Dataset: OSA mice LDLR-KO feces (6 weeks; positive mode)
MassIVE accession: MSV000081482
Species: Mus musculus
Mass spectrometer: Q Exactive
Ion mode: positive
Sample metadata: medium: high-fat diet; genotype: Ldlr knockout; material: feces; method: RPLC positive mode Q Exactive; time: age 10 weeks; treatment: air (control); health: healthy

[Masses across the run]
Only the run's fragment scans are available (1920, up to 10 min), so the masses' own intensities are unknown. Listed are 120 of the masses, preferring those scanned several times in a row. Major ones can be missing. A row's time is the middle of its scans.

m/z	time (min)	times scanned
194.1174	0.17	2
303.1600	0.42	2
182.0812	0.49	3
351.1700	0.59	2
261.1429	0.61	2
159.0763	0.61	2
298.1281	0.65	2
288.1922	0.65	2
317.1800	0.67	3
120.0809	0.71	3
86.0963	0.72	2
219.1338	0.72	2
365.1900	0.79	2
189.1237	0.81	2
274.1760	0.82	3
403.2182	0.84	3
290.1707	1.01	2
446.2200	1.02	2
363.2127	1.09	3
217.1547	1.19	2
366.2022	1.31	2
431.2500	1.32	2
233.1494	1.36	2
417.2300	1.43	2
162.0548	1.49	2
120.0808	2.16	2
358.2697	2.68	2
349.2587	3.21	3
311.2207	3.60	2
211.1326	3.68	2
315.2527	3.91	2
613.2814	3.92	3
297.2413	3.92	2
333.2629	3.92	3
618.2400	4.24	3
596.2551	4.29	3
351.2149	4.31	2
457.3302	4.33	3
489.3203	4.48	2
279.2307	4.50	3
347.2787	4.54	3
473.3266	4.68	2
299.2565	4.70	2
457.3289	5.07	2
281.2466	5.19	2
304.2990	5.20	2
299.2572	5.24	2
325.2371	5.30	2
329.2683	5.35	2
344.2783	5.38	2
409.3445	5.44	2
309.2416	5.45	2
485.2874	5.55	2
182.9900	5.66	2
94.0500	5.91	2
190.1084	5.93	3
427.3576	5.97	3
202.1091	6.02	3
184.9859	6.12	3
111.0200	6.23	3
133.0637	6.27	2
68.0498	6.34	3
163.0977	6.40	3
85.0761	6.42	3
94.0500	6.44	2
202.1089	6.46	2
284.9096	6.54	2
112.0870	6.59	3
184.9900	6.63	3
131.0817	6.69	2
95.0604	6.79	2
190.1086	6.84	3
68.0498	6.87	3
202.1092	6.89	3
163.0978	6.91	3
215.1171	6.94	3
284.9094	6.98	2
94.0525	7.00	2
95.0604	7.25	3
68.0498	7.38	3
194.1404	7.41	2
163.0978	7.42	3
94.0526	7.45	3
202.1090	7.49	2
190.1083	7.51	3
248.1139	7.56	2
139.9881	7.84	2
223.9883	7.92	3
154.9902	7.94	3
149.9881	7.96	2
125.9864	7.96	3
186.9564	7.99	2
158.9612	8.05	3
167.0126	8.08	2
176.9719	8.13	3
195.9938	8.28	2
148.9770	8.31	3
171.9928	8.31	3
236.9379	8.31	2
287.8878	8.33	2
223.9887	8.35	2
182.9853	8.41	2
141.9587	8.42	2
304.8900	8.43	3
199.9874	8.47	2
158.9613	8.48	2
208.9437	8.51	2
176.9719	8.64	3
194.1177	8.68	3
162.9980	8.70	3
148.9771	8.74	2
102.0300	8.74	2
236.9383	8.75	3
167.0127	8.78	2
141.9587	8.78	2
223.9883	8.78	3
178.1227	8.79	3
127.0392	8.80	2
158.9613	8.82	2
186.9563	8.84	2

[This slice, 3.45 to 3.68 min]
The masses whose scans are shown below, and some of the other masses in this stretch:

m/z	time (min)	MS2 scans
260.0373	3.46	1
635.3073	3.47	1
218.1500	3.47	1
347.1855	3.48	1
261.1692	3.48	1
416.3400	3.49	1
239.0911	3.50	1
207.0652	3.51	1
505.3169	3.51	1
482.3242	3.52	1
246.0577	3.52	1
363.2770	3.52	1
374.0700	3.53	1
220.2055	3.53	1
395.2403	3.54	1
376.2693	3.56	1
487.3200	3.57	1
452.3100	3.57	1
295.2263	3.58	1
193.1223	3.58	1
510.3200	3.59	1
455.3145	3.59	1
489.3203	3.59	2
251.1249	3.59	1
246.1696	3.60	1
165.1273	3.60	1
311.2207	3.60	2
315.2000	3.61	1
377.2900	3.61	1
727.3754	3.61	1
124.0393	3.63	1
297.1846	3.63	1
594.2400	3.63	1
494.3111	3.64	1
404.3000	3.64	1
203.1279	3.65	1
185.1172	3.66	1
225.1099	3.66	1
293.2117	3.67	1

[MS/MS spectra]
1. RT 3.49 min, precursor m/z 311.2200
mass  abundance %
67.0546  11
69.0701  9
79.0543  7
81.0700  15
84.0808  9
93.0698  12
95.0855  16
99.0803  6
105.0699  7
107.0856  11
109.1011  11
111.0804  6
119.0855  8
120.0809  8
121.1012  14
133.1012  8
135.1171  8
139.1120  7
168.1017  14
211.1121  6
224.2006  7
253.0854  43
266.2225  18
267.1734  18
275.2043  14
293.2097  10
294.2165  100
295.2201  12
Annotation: The ion is C18H31O4+.

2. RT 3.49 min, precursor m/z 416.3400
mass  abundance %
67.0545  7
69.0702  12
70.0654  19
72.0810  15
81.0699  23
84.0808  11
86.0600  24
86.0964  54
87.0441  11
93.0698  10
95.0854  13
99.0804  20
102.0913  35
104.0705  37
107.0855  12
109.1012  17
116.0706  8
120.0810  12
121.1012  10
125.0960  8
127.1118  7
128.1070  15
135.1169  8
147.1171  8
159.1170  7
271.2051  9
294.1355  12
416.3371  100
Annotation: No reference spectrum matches. Formula candidates: C23H46NO5+, score 0.23. Small ions: 159.1170 C12H15+, 147.1171 C11H15+, 135.1169 C10H15+, 120.0810 C8H10N+, 116.0706 C5H10NO2+, 109.1012 C8H13+, 107.0855 C8H11+, 104.0705 C4H10NO2+, 95.0854 C7H11+, 93.0698 C7H9+, 87.0441 C4H7O2+, 86.0964 C5H12N+, 86.0600 C4H8NO+, 84.0808 C5H10N+, 81.0699 C6H9+, 72.0810 C4H10N+, 70.0654 C4H8N+, 69.0702 C5H9+, 67.0545 C5H7+. Commonly read as 120.0810 (phenylalanine immonium), 86.0964 (leucine or isoleucine immonium), 84.0808 (lysine or pipecolate immonium), though other structures fit.

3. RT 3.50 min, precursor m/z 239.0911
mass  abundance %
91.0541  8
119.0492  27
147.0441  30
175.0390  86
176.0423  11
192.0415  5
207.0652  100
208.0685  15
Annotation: Likely Methyl sinapate, COC(=O)C=Cc1cc(OC)c(O)c(OC)c1 (C12H14O5, [M+H]+).
Possible structures for C12H14O5 [M+H]+ (probability): Methyl sinapate, COC(=O)C=Cc1cc(OC)c(O)c(OC)c1 (76%); methyl 5-hydroxy-4-methoxy-2-(1-methoxyethenyl)benzoate, C=C(OC)c1cc(OC)c(O)cc1C(=O)OC (7%); other (17%)
Fragment ions: m/z 207.0652 C11H11O4+; m/z 175.0390 C10H7O3+; m/z 147.0441 C9H7O2+ coumaroyl acylium; m/z 119.0492 C8H7O+; m/z 91.0541 C7H7+ benzyl/tropylium

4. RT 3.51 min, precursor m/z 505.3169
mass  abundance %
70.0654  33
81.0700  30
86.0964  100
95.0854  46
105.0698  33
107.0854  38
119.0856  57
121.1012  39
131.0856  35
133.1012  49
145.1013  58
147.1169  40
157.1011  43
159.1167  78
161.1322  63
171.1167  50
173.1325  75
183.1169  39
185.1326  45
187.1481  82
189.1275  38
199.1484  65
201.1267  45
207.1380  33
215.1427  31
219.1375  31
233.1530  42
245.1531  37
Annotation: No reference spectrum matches. No formula scored well. Small ions: 173.1325 C13H17+, 171.1167 C13H15+, 161.1322 C12H17+, 159.1167 C12H15+, 157.1011 C12H13+, 147.1169 C11H15+, 145.1013 C11H13+, 133.1012 C10H13+, 131.0856 C10H11+, 119.0856 C9H11+, 107.0854 C8H11+, 105.0698 C8H9+, 95.0854 C7H11+, 86.0964 C5H12N+, 81.0700 C6H9+, 70.0654 C4H8N+. Commonly read as 86.0964 (leucine or isoleucine immonium), 70.0654 (proline immonium), though other structures fit.

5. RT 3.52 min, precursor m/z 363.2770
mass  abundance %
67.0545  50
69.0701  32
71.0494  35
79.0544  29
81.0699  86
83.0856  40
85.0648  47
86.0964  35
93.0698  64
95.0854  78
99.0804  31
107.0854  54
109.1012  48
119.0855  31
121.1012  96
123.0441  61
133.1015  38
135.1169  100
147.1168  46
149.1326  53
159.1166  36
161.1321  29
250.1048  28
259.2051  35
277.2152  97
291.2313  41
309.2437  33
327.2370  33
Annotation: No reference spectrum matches. No formula scored well. Precursor loses 3 H2O to 309.2437. Small ions: 159.1166 C12H15+, 149.1326 C11H17+, 147.1168 C11H15+, 135.1169 C10H15+, 133.1015 C10H13+, 119.0855 C9H11+, 109.1012 C8H13+, 107.0854 C8H11+, 95.0854 C7H11+, 93.0698 C7H9+, 86.0964 C5H12N+, 83.0856 C6H11+, 81.0699 C6H9+, 79.0544 C6H7+, 69.0701 C5H9+, 67.0545 C5H7+. Commonly read as 86.0964 (leucine or isoleucine immonium), though other structures fit.

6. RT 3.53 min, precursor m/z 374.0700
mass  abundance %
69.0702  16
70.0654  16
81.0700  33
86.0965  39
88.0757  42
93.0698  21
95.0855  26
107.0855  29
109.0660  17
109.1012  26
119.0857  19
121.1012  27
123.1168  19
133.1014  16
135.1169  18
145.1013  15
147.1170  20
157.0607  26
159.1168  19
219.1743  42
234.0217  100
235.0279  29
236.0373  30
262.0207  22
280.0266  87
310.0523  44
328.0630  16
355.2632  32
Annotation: Tentative composition C18H16NO6S+.

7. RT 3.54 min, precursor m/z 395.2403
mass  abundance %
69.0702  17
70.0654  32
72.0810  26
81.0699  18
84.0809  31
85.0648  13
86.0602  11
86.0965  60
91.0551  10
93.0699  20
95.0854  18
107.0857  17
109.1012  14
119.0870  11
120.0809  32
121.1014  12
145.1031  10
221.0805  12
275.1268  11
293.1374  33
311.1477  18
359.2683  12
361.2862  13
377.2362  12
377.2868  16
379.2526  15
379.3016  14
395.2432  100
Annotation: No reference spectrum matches. No formula scored well. Small ions: 120.0809 C8H10N+, 109.1012 C8H13+, 107.0857 C8H11+, 95.0854 C7H11+, 93.0699 C7H9+, 91.0551 C7H7+, 86.0965 C5H12N+, 86.0602 C4H8NO+, 84.0809 C5H10N+, 81.0699 C6H9+, 72.0810 C4H10N+, 70.0654 C4H8N+, 69.0702 C5H9+. Commonly read as 120.0809 (phenylalanine immonium), 91.0551 (benzyl or tropylium), 86.0965 (leucine or isoleucine immonium), though other structures fit.

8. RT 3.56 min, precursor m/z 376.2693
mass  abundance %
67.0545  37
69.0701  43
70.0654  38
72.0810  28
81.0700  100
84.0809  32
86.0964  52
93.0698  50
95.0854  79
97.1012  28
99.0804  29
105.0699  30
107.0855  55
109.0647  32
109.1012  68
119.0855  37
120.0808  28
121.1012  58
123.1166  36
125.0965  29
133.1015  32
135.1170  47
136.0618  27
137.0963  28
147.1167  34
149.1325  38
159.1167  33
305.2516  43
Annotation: The ion is C19H38NO6+.
Fragment ions: m/z 159.1167 C12H15+; m/z 149.1325 C11H17+; m/z 147.1167 C11H15+; m/z 137.0963 C9H13O+; m/z 135.1170 C10H15+; m/z 133.1015 C10H13+; m/z 125.0965 C8H13O+; m/z 123.1166 C9H15+; m/z 119.0855 C9H11+; m/z 109.1012 C8H13+; m/z 109.0647 C7H9O+; m/z 107.0855 C8H11+; m/z 105.0699 C8H9+; m/z 99.0804 C6H11O+; m/z 97.1012 C7H13+; m/z 95.0854 C7H11+; m/z 93.0698 C7H9+; m/z 81.0700 C6H9+; m/z 69.0701 C5H9+; m/z 67.0545 C5H7+

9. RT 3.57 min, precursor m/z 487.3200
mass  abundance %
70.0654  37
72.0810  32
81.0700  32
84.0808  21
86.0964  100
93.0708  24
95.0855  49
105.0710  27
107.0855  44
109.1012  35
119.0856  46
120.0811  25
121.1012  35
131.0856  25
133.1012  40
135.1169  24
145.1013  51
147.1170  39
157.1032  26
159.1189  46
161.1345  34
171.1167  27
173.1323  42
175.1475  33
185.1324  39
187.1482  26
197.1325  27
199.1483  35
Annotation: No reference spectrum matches. Formula candidates: C25H47N2O5S+, score 0.23. Small ions: 171.1167 C13H15+, 147.1170 C11H15+, 145.1013 C11H13+, 135.1169 C10H15+, 133.1012 C10H13+, 131.0856 C10H11+, 120.0811 C8H10N+, 119.0856 C9H11+, 109.1012 C8H13+, 107.0855 C8H11+, 105.0710 C8H9+, 95.0855 C7H11+, 93.0708 C7H9+, 86.0964 C5H12N+, 84.0808 C5H10N+, 81.0700 C6H9+, 72.0810 C4H10N+, 70.0654 C4H8N+. Commonly read as 120.0811 (phenylalanine immonium), 86.0964 (leucine or isoleucine immonium), 84.0808 (lysine or pipecolate immonium), though other structures fit.

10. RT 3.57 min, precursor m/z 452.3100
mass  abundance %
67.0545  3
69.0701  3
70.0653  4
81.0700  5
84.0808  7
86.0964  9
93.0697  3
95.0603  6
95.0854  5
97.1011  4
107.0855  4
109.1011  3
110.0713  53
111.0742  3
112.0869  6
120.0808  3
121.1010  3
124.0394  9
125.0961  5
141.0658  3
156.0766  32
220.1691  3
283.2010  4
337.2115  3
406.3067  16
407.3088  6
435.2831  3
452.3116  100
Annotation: Tentative composition C24H42N3O5+.
Possible structures for C24H41N3O5 [M+H]+ (probability): O=C(O)CCCCCCCCCCCCCCCCC(=O)NC(Cc1cnc[nH]1)C(=O)O (in silico) (21%); other (79%)
Fragment ions: m/z 452.3116 C24H42N3O5+ precursor; m/z 435.2831 C24H39N2O5+; m/z 406.3067 C23H40N3O3+; m/z 337.2115 C18H29N2O4+; m/z 283.2010 C15H27N2O3+; m/z 220.1691 C14H22NO+; m/z 156.0766 C6H10N3O2+; m/z 141.0658 C6H9N2O2+; m/z 125.0961 C8H13O+; m/z 124.0394 C6H6NO2+; m/z 120.0808 C8H10N+; m/z 112.0869 C5H10N3+; m/z 110.0713 C5H8N3+; m/z 109.1011 C8H13+; m/z 107.0855 C8H11+; m/z 97.1011 C7H13+; m/z 95.0854 C7H11+; m/z 95.0603 C5H7N2+; m/z 93.0697 C7H9+; m/z 86.0964 C5H12N+; m/z 84.0808 C5H10N+; m/z 81.0700 C6H9+; m/z 70.0653 C4H8N+; m/z 69.0701 C5H9+; m/z 67.0545 C5H7+

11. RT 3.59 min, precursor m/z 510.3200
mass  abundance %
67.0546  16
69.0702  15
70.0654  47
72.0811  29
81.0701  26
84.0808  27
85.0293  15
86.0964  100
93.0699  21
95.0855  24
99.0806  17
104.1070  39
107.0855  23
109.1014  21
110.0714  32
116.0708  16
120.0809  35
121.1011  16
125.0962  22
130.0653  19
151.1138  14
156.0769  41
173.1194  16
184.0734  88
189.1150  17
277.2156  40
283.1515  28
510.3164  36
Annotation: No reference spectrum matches. Formula candidates: C31H44NO5+, score 0.24. Small ions: 130.0653 C9H8N+, 120.0809 C8H10N+, 116.0708 C5H10NO2+, 109.1014 C8H13+, 107.0855 C8H11+, 104.1070 C5H14NO+, 95.0855 C7H11+, 93.0699 C7H9+, 86.0964 C5H12N+, 85.0293 C4H5O2+, 84.0808 C5H10N+, 81.0701 C6H9+, 72.0811 C4H10N+, 70.0654 C4H8N+, 69.0702 C5H9+, 67.0546 C5H7+. Commonly read as 130.0653 (indole methylene), 120.0809 (phenylalanine immonium), 104.1070 (choline), though other structures fit.

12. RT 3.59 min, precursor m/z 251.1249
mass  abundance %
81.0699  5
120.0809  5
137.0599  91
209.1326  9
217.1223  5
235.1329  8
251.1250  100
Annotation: The ion is C12H20NaO4+.
Fragment ions: m/z 251.1250 C12H20NaO4+ precursor; m/z 137.0599 C8H9O2+; m/z 81.0699 C6H9+

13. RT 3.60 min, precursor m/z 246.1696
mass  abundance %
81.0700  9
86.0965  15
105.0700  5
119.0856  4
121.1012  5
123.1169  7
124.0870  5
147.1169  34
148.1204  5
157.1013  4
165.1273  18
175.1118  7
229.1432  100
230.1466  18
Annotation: Tentatively the lipid FA 12:2;O2 (C12H20O4, [M+NH4]+).
Fragment ions: m/z 229.1432 C12H21O4+; m/z 175.1118 C12H15O+; m/z 165.1273 C11H17O+; m/z 157.1013 C12H13+; m/z 147.1169 C11H15+; m/z 123.1169 C9H15+; m/z 119.0856 C9H11+; m/z 105.0700 C8H9+; m/z 81.0700 C6H9+

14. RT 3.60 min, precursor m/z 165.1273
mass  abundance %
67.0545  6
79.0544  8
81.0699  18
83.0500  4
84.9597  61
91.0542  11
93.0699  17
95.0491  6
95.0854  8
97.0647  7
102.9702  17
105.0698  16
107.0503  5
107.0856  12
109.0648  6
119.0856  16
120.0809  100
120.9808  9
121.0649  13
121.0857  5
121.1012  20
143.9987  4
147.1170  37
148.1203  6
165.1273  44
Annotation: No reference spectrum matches. No formula scored well. Precursor loses H2O to 147.1170, C2H6O to 119.0856. Small ions: 147.1170 C11H15+, 120.0809 C8H10N+, 119.0856 C9H11+, 107.0856 C8H11+, 107.0503 C7H7O+, 105.0698 C8H9+, 95.0854 C7H11+, 93.0699 C7H9+, 91.0542 C7H7+, 81.0699 C6H9+, 79.0544 C6H7+, 67.0545 C5H7+. Commonly read as 120.0809 (phenylalanine immonium), though other structures fit.

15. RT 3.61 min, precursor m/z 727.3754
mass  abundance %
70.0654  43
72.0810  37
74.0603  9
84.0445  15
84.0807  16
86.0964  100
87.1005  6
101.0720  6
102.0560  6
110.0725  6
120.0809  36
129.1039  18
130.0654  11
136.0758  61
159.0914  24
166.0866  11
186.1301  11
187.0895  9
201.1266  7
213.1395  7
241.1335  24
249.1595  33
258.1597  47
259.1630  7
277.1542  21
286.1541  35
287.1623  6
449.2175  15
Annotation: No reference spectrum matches. No formula scored well. Small ions: 159.0914 C10H11N2+, 130.0654 C9H8N+, 120.0809 C8H10N+, 102.0560 C4H8NO2+, 101.0720 C4H9N2O+, 86.0964 C5H12N+, 84.0807 C5H10N+, 84.0445 C4H6NO+, 74.0603 C3H8NO+, 72.0810 C4H10N+, 70.0654 C4H8N+. Commonly read as 159.0914 (tryptophan immonium), 120.0809 (phenylalanine immonium), 86.0964 (leucine or isoleucine immonium), though other structures fit.

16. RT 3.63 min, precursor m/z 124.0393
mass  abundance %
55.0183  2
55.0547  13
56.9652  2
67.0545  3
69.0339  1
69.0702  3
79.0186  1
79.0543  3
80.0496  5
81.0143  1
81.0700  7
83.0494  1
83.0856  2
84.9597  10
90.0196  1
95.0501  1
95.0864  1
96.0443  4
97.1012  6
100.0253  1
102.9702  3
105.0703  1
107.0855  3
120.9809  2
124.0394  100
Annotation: Tentative composition C6H6NO2+.

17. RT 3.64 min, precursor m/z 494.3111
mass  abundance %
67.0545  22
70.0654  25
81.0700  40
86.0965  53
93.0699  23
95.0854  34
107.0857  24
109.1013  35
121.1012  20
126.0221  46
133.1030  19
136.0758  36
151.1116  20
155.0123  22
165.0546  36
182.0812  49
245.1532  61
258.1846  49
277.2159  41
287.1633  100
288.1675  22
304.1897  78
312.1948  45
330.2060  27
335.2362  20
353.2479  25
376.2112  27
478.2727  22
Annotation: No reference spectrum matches. Formula candidates: C27H44NO7+, score 0.50. If C27H44NO7+: assigned ions: 376.2112 C21H30NO5+, 353.2479 C24H33O2+, 335.2362 C24H31O+, 330.2060 C20H28NO3+, 304.1897 C18H26NO3+, 287.1633 C18H23O3+, 277.2159 C18H29O2+, 258.1846 C17H24NO+, 245.1532 C16H21O2+, 182.0812 C9H12NO3+, 165.0546 C9H9O3+, 151.1116 C10H15O+, 136.0758 C8H10NO+, 109.1013 C8H13+, 107.0857 C8H11+, 95.0854 C7H11+, 93.0699 C7H9+, 86.0965 C5H12N+, 81.0700 C6H9+, 70.0654 C4H8N+, 67.0545 C5H7+.

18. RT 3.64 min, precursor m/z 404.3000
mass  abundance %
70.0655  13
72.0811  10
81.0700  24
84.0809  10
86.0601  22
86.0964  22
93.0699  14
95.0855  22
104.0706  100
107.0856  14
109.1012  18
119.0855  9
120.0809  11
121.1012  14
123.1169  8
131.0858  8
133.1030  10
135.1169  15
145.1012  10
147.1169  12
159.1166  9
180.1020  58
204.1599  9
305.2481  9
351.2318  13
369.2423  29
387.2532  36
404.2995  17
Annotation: The ion is C21H42NO6+. This ion alone may not settle the call.
Fragment ions: m/z 404.2995 C21H42NO6+ precursor; m/z 305.2481 C20H33O2+; m/z 204.1599 C10H22NO3+; m/z 180.1020 C10H14NO2+; m/z 159.1166 C12H15+; m/z 147.1169 C11H15+; m/z 145.1012 C11H13+; m/z 135.1169 C10H15+; m/z 131.0858 C10H11+; m/z 123.1169 C9H15+; m/z 120.0809 C8H10N+; m/z 119.0855 C9H11+; m/z 109.1012 C8H13+; m/z 107.0856 C8H11+; m/z 104.0706 C4H10NO2+; m/z 95.0855 C7H11+; m/z 93.0699 C7H9+; m/z 86.0964 C5H12N+; m/z 86.0601 C4H8NO+; m/z 84.0809 C5H10N+; m/z 81.0700 C6H9+; m/z 72.0811 C4H10N+; m/z 70.0655 C4H8N+

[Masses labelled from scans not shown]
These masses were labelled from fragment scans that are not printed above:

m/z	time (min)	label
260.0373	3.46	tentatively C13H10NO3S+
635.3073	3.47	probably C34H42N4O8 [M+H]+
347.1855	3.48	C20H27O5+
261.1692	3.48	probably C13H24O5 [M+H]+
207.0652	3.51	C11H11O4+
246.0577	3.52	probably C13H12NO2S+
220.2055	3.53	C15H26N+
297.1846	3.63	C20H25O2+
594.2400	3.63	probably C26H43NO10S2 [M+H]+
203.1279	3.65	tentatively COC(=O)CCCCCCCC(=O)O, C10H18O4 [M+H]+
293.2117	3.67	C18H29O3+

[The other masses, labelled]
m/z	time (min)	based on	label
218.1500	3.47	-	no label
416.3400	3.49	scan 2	no label
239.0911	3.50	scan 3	likely Methyl sinapate, C12H14O5 [M+H]+
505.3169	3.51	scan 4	no label
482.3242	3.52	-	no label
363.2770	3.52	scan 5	no label
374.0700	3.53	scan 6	tentatively C18H16NO6S+
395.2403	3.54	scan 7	no label
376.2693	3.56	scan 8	C19H38NO6+
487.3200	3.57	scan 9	no label
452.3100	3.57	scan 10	tentatively C24H42N3O5+
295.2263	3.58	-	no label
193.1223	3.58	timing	probably [M+H-2H2O]+ of the molecule that gives 246.1696 (tentatively FA 12:2;O2)
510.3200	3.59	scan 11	no label
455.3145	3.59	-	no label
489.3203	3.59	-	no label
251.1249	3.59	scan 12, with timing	probably [M+Na]+ of the molecule that gives 246.1696 (tentatively FA 12:2;O2)
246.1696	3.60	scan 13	tentatively FA 12:2;O2, C12H20O4 [M+NH4]+
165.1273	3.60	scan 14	no label
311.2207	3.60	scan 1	probably C18H31O4+
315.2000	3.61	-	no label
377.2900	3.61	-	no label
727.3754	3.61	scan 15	no label
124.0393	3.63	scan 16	tentatively C6H6NO2+
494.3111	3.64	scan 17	no label
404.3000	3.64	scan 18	probably C21H42NO6+
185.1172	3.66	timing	probably [M+H-H2O]+ of the molecule that gives 203.1279 (tentatively COC(=O)CCCCCCCC(=O)O)
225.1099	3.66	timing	probably [M+Na]+ of the molecule that gives 203.1279 (tentatively COC(=O)CCCCCCCC(=O)O)

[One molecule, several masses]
- At 3.60 min, 3 masses probably come from one molecule, tentatively FA 12:2;O2 (C12H20O4): 246.1696 [M+NH4]+, 251.1249 [M+Na]+ and 193.1223 [M+H-2H2O]+.
- At 3.65 min, 3 masses probably come from one molecule, tentatively COC(=O)CCCCCCCC(=O)O (C10H18O4): 203.1279 [M+H]+, 225.1099 [M+Na]+ and 185.1172 [M+H-H2O]+.